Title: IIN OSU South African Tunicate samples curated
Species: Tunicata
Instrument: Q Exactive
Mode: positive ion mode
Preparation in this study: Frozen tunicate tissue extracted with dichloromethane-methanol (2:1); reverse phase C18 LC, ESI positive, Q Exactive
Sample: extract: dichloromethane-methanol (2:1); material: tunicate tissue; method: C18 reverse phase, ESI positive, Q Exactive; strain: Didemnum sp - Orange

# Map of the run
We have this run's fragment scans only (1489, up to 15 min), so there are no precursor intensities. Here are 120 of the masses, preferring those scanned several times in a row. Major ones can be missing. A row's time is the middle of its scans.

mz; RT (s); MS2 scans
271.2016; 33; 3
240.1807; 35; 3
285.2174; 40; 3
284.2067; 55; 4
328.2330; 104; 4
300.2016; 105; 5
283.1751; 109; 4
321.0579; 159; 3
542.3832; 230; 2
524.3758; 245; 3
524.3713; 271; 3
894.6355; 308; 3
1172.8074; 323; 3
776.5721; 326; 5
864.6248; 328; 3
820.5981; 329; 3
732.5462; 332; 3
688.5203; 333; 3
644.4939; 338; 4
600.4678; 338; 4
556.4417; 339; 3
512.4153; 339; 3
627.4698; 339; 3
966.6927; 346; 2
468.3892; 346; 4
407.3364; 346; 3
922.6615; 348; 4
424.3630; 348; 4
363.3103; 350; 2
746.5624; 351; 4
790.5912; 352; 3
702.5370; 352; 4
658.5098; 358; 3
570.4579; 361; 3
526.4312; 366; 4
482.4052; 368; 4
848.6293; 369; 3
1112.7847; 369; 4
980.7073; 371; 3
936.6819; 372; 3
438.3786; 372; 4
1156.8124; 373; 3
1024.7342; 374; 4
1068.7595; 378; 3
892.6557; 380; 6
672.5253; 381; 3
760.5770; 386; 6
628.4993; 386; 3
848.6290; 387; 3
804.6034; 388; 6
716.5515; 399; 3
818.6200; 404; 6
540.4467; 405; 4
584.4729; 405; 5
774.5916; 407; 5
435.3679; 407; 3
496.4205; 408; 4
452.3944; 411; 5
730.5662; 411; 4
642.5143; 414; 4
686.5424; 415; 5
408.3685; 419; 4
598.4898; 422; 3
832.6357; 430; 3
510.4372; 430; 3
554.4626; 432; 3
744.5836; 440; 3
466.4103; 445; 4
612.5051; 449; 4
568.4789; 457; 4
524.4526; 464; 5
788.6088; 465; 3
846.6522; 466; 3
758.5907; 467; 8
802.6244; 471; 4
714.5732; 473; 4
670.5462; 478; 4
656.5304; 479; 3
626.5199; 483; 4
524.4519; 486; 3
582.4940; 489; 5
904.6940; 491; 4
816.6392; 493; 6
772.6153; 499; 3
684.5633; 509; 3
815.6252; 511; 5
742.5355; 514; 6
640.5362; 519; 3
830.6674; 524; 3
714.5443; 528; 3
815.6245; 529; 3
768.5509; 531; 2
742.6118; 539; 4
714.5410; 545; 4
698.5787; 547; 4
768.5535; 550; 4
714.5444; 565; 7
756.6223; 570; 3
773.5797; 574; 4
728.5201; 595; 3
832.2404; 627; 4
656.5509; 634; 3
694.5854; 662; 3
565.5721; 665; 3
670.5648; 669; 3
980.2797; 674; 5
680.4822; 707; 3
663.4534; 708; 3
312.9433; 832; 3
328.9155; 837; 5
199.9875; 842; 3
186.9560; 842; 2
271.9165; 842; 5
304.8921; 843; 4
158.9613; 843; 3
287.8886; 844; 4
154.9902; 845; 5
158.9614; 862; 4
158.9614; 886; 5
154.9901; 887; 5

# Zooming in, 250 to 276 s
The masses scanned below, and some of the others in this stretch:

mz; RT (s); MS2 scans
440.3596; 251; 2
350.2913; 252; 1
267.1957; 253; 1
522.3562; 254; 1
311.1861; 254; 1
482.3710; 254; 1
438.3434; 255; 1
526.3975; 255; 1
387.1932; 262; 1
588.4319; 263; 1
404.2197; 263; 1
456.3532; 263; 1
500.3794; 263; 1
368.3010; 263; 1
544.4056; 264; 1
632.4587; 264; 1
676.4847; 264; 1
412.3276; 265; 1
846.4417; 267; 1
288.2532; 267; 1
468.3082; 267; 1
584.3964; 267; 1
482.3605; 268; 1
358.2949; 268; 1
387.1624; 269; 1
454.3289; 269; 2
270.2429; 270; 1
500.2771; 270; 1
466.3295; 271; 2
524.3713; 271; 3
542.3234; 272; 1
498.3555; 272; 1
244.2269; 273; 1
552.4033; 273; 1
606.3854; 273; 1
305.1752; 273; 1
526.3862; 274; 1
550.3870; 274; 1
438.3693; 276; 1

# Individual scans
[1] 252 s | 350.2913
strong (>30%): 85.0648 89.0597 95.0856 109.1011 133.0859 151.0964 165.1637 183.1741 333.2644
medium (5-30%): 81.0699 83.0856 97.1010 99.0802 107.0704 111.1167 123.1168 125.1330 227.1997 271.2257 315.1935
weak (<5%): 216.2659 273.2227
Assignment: C18H40NO5+; most likely C18H36O5 as [M+NH4]+. No structure assigned.
Peak assignments: 81.0699 = C6H9+; 83.0856 = C6H11+; 85.0648 = C5H9O+; 95.0856 = C7H11+; 97.1010 = C7H13+; 99.0802 = C6H11O+; 107.0704 = C4H11O3+; 109.1011 = C8H13+; 111.1167 = C8H15+; 123.1168 = C9H15+; 125.1330 = C9H17+; 151.0964 = C6H15O4+; 165.1637 = C12H21+; 183.1741 = C12H23O+; 271.2257 = C16H31O3+; 333.2644 = C18H37O5+ (NH3 lost)

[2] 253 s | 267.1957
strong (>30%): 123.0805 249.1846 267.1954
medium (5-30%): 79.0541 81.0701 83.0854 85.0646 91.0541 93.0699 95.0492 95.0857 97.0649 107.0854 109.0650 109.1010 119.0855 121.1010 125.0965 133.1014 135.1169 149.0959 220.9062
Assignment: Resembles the [M+H-2H2O]+ spectrum of FA 18:2;O3 (m/z 293.2111); the precursor differs by -C2H2. (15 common, 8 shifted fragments) That gives C16H27O3+. The scaffold is a hypothesis.
Peak assignments: 79.0541 = C6H7+; 81.0701 = C6H9+; 83.0854 = C6H11+; 91.0541 = C7H7+; 93.0699 = C7H9+; 95.0492 = C6H7O+; 95.0857 = C7H11+; 97.0649 = C6H9O+; 107.0854 = C8H11+; 109.0650 = C7H9O+; 109.1010 = C8H13+; 119.0855 = C9H11+; 121.1010 = C9H13+; 123.0805 = C8H11O+; 125.0965 = C8H13O+; 135.1169 = C10H15+; 149.0959 = C10H13O+; 249.1846 = C16H25O2+ (H2O lost); 267.1954 = C16H27O3+ (precursor)

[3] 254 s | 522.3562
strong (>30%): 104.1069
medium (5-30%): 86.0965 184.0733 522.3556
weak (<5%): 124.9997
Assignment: The ion is C26H53NO7P+. Class: Glycerophospholipids.
Peak assignments: 86.0965 = C5H12N+; 104.1069 = C5H14NO+; 184.0733 = C5H15NO4P+; 522.3556 = C26H53NO7P+ (precursor)

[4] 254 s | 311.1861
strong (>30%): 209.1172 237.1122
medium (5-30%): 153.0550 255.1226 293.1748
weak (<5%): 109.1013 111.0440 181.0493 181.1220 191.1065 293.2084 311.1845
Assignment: C17H27O5+; most likely C17H26O5 as [M+H]+. No structure assigned.
Peak assignments: 153.0550 = C8H9O3+; 209.1172 = C12H17O3+; 237.1122 = C13H17O4+ (C4H10O lost); 255.1226 = C13H19O5+ (C4H8 lost); 293.1748 = C17H25O4+ (H2O lost); 311.1845 = C17H27O5+ (precursor)

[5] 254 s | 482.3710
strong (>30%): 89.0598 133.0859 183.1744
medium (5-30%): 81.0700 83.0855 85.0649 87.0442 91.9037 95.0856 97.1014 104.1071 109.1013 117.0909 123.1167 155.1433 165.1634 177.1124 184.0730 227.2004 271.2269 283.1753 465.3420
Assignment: The ion is C24H52NO8+.
Peak assignments: 81.0700 = C6H9+; 83.0855 = C6H11+; 85.0649 = C5H9O+; 87.0442 = C4H7O2+; 89.0598 = C4H9O2+; 95.0856 = C7H11+; 97.1014 = C7H13+; 109.1013 = C8H13+; 117.0909 = C6H13O2+; 123.1167 = C9H15+; 155.1433 = C10H19O+; 165.1634 = C12H21+; 183.1744 = C12H23O+; 227.2004 = C14H27O2+; 283.1753 = C12H27O7+; 465.3420 = C24H49O8+ (NH3 lost)

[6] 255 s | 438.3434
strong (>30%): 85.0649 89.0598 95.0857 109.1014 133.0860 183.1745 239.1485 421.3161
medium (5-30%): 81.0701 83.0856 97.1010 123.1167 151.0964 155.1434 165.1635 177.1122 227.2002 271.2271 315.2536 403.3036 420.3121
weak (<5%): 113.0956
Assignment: C22H48NO7+; most likely C22H44O7 as [M+NH4]+. No structure assigned. Class: Organooxygen compounds.
Peak assignments: 81.0701 = C6H9+; 83.0856 = C6H11+; 85.0649 = C5H9O+; 89.0598 = C4H9O2+; 95.0857 = C7H11+; 97.1010 = C7H13+; 109.1014 = C8H13+; 113.0956 = C7H13O+; 123.1167 = C9H15+; 151.0964 = C6H15O4+; 155.1434 = C10H19O+; 165.1635 = C12H21+; 183.1745 = C12H23O+; 227.2002 = C14H27O2+; 239.1485 = C10H23O6+; 403.3036 = C22H43O6+ (H2O + NH3 lost); 421.3161 = C22H45O7+ (NH3 lost)

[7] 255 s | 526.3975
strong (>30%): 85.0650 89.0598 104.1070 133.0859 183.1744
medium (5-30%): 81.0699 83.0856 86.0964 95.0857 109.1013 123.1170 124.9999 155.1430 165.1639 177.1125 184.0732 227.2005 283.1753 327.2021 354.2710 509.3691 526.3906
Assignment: Low-mass fragments fit 165.1639 C12H21+, 155.1430 C10H19O+, 123.1170 C9H15+, 109.1013 C8H13+, 104.1070 C5H14NO+, 95.0857 C7H11+, 89.0598 C4H9O2+, 86.0964 C5H12N+, 85.0650 C5H9O+, 83.0856 C6H11+, 81.0699 C6H9+. Often a marker: 104.1070 (choline), 89.0598 (polyethylene glycol unit); isomers are possible.

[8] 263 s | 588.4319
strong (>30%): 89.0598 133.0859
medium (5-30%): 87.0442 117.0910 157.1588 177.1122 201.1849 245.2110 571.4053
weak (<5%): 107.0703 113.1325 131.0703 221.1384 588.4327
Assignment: C28H62NO11+; most likely C28H58O11 as [M+NH4]+. No structure assigned. Class: Organooxygen compounds.
Chance of each structure for C28H58O11 [M+NH4]+: 35% CCCCCCCCOCCOCCOCCOCCOCCOCCOCCOCCOCCOCCO; 7% CCCCC(CC)COCCOCCOCCOCCOCCOCCOCCOCCOCCOCCO; 58% other
Peak assignments: 87.0442 = C4H7O2+; 89.0598 = C4H9O2+; 117.0910 = C6H13O2+; 157.1588 = C10H21O+; 201.1849 = C12H25O2+; 245.2110 = C14H29O3+; 571.4053 = C28H59O11+ (NH3 lost); 588.4327 = C28H62NO11+ (precursor)

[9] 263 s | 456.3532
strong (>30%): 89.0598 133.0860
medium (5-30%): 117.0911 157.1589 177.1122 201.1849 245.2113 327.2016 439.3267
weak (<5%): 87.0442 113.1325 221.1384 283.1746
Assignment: C22H50NO8+; most likely C22H46O8 as [M+NH4]+. No structure assigned. Class: Organooxygen compounds.
Chance of each structure for C22H46O8 [M+NH4]+: 50% CCCCCCCCOCCOCCOCCOCCOCCOCCOCCO; 7% CCCCC(CC)COCCOCCOCCOCCOCCOCCOCCO; 43% other
Peak assignments: 89.0598 = C4H9O2+; 113.1325 = C8H17+; 117.0911 = C6H13O2+; 157.1589 = C10H21O+; 201.1849 = C12H25O2+; 245.2113 = C14H29O3+; 327.2016 = C14H31O8+; 439.3267 = C22H47O8+ (NH3 lost)

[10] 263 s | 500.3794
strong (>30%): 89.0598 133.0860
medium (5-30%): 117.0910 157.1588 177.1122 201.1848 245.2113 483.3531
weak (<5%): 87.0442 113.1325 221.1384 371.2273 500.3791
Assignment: C24H54NO9+; most likely C24H50O9 as [M+NH4]+. No structure assigned. Class: Organooxygen compounds.
Chance of each structure for C24H50O9 [M+NH4]+: 47% CCCCCCCCOCCOCCOCCOCCOCCOCCOCCOCCO; 5% CCCCC(CC)COCCOCCOCCOCCOCCOCCOCCOCCO; 48% other
Peak assignments: 87.0442 = C4H7O2+; 89.0598 = C4H9O2+; 113.1325 = C8H17+; 117.0910 = C6H13O2+; 157.1588 = C10H21O+; 201.1848 = C12H25O2+; 245.2113 = C14H29O3+; 371.2273 = C16H35O9+; 483.3531 = C24H51O9+ (NH3 lost); 500.3791 = C24H54NO9+ (precursor)

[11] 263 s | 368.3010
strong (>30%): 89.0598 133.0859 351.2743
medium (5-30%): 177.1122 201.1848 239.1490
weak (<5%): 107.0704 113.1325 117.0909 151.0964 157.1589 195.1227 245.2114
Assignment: C18H42NO6+; most likely C18H38O6 as [M+NH4]+. No structure assigned. Class: Organooxygen compounds.
Chance of each structure for C18H38O6 [M+NH4]+: 29% 3,6,9,12,15-Pentaoxatricosan-1-ol, CCCCCCCCOCCOCCOCCOCCOCCO; 11% CCC(C)CCCCOCCOCCOCCOCCOCCO; 60% other
Peak assignments: 89.0598 = C4H9O2+; 157.1589 = C10H21O+; 201.1848 = C12H25O2+; 239.1490 = C10H23O6+; 351.2743 = C18H39O6+ (NH3 lost)

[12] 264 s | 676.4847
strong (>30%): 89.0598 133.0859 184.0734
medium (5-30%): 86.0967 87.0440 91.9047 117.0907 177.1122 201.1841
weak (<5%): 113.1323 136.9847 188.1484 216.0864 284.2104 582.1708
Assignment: Low-mass fragments fit 89.0598 C4H9O2+, 87.0440 C4H7O2+, 86.0967 C5H12N+. Often a marker: 89.0598 (polyethylene glycol unit); isomers are possible.

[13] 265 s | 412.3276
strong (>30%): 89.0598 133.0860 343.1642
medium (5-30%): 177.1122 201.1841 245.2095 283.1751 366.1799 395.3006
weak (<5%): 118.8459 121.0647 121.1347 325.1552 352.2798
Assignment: C20H46NO7+; most likely C20H42O7 as [M+NH4]+. No structure assigned. Class: Organooxygen compounds.
Chance of each structure for C20H42O7 [M+NH4]+: 50% CCCCCCCCOCCOCCOCCOCCOCCOCCO; 50% other
Peak assignments: 89.0598 = C4H9O2+; 121.0647 = C8H9O+; 201.1841 = C12H25O2+; 283.1751 = C12H27O7+; 395.3006 = C20H43O7+ (NH3 lost)

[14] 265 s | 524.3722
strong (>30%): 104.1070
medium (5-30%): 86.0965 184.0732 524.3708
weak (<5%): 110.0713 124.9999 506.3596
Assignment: The ion is C26H55NO7P+. Class: Glycerophospholipids.
Peak assignments: 86.0965 = C5H12N+; 104.1070 = C5H14NO+; 124.9999 = C2H6O4P+; 184.0732 = C5H15NO4P+; 524.3708 = C26H55NO7P+ (precursor)

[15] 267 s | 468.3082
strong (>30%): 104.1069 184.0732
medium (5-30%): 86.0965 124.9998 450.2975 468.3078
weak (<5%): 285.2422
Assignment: Lipid: LPC 14:0 (C22H46NO7P, [M+H]+).
Peak assignments: 86.0965 = C5H12N+; 104.1069 = C5H14NO+; 124.9998 = C2H6O4P+; 184.0732 = C5H15NO4P+; 450.2975 = C22H45NO6P+ (H2O lost); 468.3078 = C22H47NO7P+ (precursor)

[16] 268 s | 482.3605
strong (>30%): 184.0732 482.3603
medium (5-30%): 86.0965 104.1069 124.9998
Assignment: Likely the lipid LPC O-16:0 (C24H52NO6P, [M+H]+).
Peak assignments: 86.0965 = C5H12N+; 104.1069 = C5H14NO+; 124.9998 = C2H6O4P+; 184.0732 = C5H15NO4P+; 482.3603 = C24H53NO6P+ (precursor)

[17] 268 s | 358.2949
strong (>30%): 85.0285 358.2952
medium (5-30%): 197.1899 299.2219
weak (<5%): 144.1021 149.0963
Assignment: Level 3: CAR 13:0 | C20H39NO4 | [M+H]+.
Peak assignments: 85.0285 = C4H5O2+; 197.1899 = C13H25O+; 299.2219 = C17H31O4+ (C3H9N lost); 358.2952 = C20H40NO4+ (precursor)

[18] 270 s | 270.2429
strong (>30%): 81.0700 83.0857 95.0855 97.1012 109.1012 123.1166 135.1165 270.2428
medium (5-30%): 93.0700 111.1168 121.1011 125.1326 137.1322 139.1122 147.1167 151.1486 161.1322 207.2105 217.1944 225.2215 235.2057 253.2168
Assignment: The ion is C16H32NO2+.
Peak assignments: 81.0700 = C6H9+; 83.0857 = C6H11+; 93.0700 = C7H9+; 95.0855 = C7H11+; 97.1012 = C7H13+; 109.1012 = C8H13+; 111.1168 = C8H15+; 121.1011 = C9H13+; 123.1166 = C9H15+; 125.1326 = C9H17+; 135.1165 = C10H15+; 137.1322 = C10H17+; 139.1122 = C9H15O+; 147.1167 = C11H15+; 151.1486 = C11H19+; 207.2105 = C15H27+ (CH5NO2 lost); 217.1944 = C16H25+ (2 H2O + NH3 lost); 225.2215 = C15H29O+ (CH3NO lost); 235.2057 = C16H27O+ (H2O + NH3 lost); 253.2168 = C16H29O2+ (NH3 lost); 270.2428 = C16H32NO2+ (precursor)

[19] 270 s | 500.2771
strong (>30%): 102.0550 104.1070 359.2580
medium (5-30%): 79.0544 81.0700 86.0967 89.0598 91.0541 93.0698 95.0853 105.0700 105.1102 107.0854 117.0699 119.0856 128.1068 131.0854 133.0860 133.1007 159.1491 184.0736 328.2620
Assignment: Ion formula probably C25H43NO7P+. Class: Glycerophospholipids.
Peak assignments: 79.0544 = C6H7+; 81.0700 = C6H9+; 86.0967 = C5H12N+; 91.0541 = C7H7+; 93.0698 = C7H9+; 95.0853 = C7H11+; 102.0550 = C4H8NO2+; 104.1070 = C5H14NO+; 105.0700 = C8H9+; 107.0854 = C8H11+; 117.0699 = C9H9+; 119.0856 = C9H11+; 128.1068 = C7H14NO+; 131.0854 = C10H11+; 184.0736 = C5H15NO4P+; 328.2620 = C22H34NO+; 359.2580 = C23H35O3+

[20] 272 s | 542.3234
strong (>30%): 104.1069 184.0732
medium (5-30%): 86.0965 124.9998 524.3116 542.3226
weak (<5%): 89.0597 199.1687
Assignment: Lipid: LPC 20:5 (C28H48NO7P, [M+H]+). The chain is known only by its carbons and double bonds.
Peak assignments: 86.0965 = C5H12N+; 104.1069 = C5H14NO+; 124.9998 = C2H6O4P+; 184.0732 = C5H15NO4P+; 199.1687 = C12H23O2+; 524.3116 = C28H47NO6P+ (H2O lost); 542.3226 = C28H49NO7P+ (precursor)

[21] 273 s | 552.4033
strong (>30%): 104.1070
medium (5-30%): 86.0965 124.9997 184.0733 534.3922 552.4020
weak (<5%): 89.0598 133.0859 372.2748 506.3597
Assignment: C28H59NO7P+; most likely C28H58NO7P as [M+H]+. No structure assigned. Class: Glycerophospholipids.
Peak assignments: 86.0965 = C5H12N+; 104.1070 = C5H14NO+; 124.9997 = C2H6O4P+; 184.0733 = C5H15NO4P+; 506.3597 = C26H53NO6P+ (C2H6O lost); 534.3922 = C28H57NO6P+ (H2O lost); 552.4020 = C28H59NO7P+ (precursor)

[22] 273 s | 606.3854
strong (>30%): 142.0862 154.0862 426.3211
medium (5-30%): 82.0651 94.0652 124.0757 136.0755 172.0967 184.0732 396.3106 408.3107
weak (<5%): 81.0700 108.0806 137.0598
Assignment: Formula candidates: C30H56NO11+, score 0.52. If C30H56NO11+: fragments: 426.3211 C24H44NO5+, 408.3107 C24H42NO4+, 396.3106 C23H42NO4+, 172.0967 C8H14NO3+, 154.0862 C8H12NO2+. Mass differences fit C6H12O6 to 426.3211.

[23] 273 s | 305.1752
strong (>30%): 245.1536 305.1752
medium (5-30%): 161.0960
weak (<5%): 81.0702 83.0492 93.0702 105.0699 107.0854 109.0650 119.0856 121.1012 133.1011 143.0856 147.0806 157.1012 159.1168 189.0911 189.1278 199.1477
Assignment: C18H25O4+; most likely C18H24O4 as [M+H]+. No structure assigned.
Peak assignments: 121.1012 = C9H13+; 161.0960 = C11H13O+; 189.0911 = C12H13O2+; 189.1278 = C13H17O+; 245.1536 = C16H21O2+ (C2H4O2 lost); 305.1752 = C18H25O4+ (precursor)

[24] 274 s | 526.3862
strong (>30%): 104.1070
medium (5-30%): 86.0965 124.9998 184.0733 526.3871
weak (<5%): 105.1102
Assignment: The ion is C26H57NO7P+. Class: Glycerophospholipids.
Peak assignments: 86.0965 = C5H12N+; 104.1070 = C5H14NO+; 124.9998 = C2H6O4P+; 184.0733 = C5H15NO4P+; 526.3871 = C26H57NO7P+ (precursor)

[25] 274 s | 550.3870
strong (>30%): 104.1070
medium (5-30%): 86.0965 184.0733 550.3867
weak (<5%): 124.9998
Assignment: The ion is C28H57NO7P+. Class: Glycerophospholipids.
Peak assignments: 86.0965 = C5H12N+; 104.1070 = C5H14NO+; 124.9998 = C2H6O4P+; 184.0733 = C5H15NO4P+; 550.3867 = C28H57NO7P+ (precursor)

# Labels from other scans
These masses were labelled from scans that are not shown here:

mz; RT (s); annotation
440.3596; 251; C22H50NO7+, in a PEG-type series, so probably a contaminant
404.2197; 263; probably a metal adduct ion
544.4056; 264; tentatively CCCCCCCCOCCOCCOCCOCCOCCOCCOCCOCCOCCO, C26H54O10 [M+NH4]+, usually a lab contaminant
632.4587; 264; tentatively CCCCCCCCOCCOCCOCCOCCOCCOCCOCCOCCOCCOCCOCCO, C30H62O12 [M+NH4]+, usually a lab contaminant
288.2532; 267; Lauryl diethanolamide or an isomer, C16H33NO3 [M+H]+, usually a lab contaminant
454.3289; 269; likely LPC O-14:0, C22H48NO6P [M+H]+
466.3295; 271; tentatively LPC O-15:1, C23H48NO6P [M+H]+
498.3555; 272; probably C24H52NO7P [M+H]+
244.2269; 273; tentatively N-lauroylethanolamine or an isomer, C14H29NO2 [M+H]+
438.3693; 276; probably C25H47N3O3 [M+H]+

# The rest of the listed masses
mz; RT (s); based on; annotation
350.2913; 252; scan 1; probably C18H36O5 [M+NH4]+, in a PEG-type series, so probably a contaminant
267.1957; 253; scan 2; C16H27O3+
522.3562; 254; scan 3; C26H53NO7P+
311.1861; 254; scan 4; probably C17H26O5 [M+H]+
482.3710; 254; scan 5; C24H52NO8+, in a PEG-type series, so probably a contaminant
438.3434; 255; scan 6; probably C22H44O7 [M+NH4]+, in a PEG-type series, so probably a contaminant
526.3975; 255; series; likely an ethoxylated polymer, one of a series 44.026 Da apart in neutral mass
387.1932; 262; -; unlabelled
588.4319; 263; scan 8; probably C28H58O11 [M+NH4]+, in a PEG-type series, so probably a contaminant
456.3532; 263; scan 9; probably C22H46O8 [M+NH4]+, in a PEG-type series, so probably a contaminant
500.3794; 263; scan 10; probably C24H50O9 [M+NH4]+, in a PEG-type series, so probably a contaminant
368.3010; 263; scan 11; probably C18H38O6 [M+NH4]+, in a PEG-type series, so probably a contaminant
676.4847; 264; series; likely an ethoxylated polymer, one of a series 44.026 Da apart in neutral mass
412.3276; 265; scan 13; probably C20H42O7 [M+NH4]+, in a PEG-type series, so probably a contaminant
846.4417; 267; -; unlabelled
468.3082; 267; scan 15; LPC 14:0, C22H46NO7P [M+H]+
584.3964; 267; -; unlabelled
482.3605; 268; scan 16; likely LPC O-16:0, C24H52NO6P [M+H]+
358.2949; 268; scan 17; CAR 13:0, C20H39NO4 [M+H]+
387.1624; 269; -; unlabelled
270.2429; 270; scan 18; C16H32NO2+
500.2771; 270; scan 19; tentatively C25H43NO7P+
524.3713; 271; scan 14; C26H55NO7P+
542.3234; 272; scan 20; LPC 20:5, C28H48NO7P [M+H]+
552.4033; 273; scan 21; probably C28H58NO7P [M+H]+
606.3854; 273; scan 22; unlabelled
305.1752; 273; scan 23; probably C18H24O4 [M+H]+
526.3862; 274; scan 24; C26H57NO7P+
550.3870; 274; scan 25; C28H57NO7P+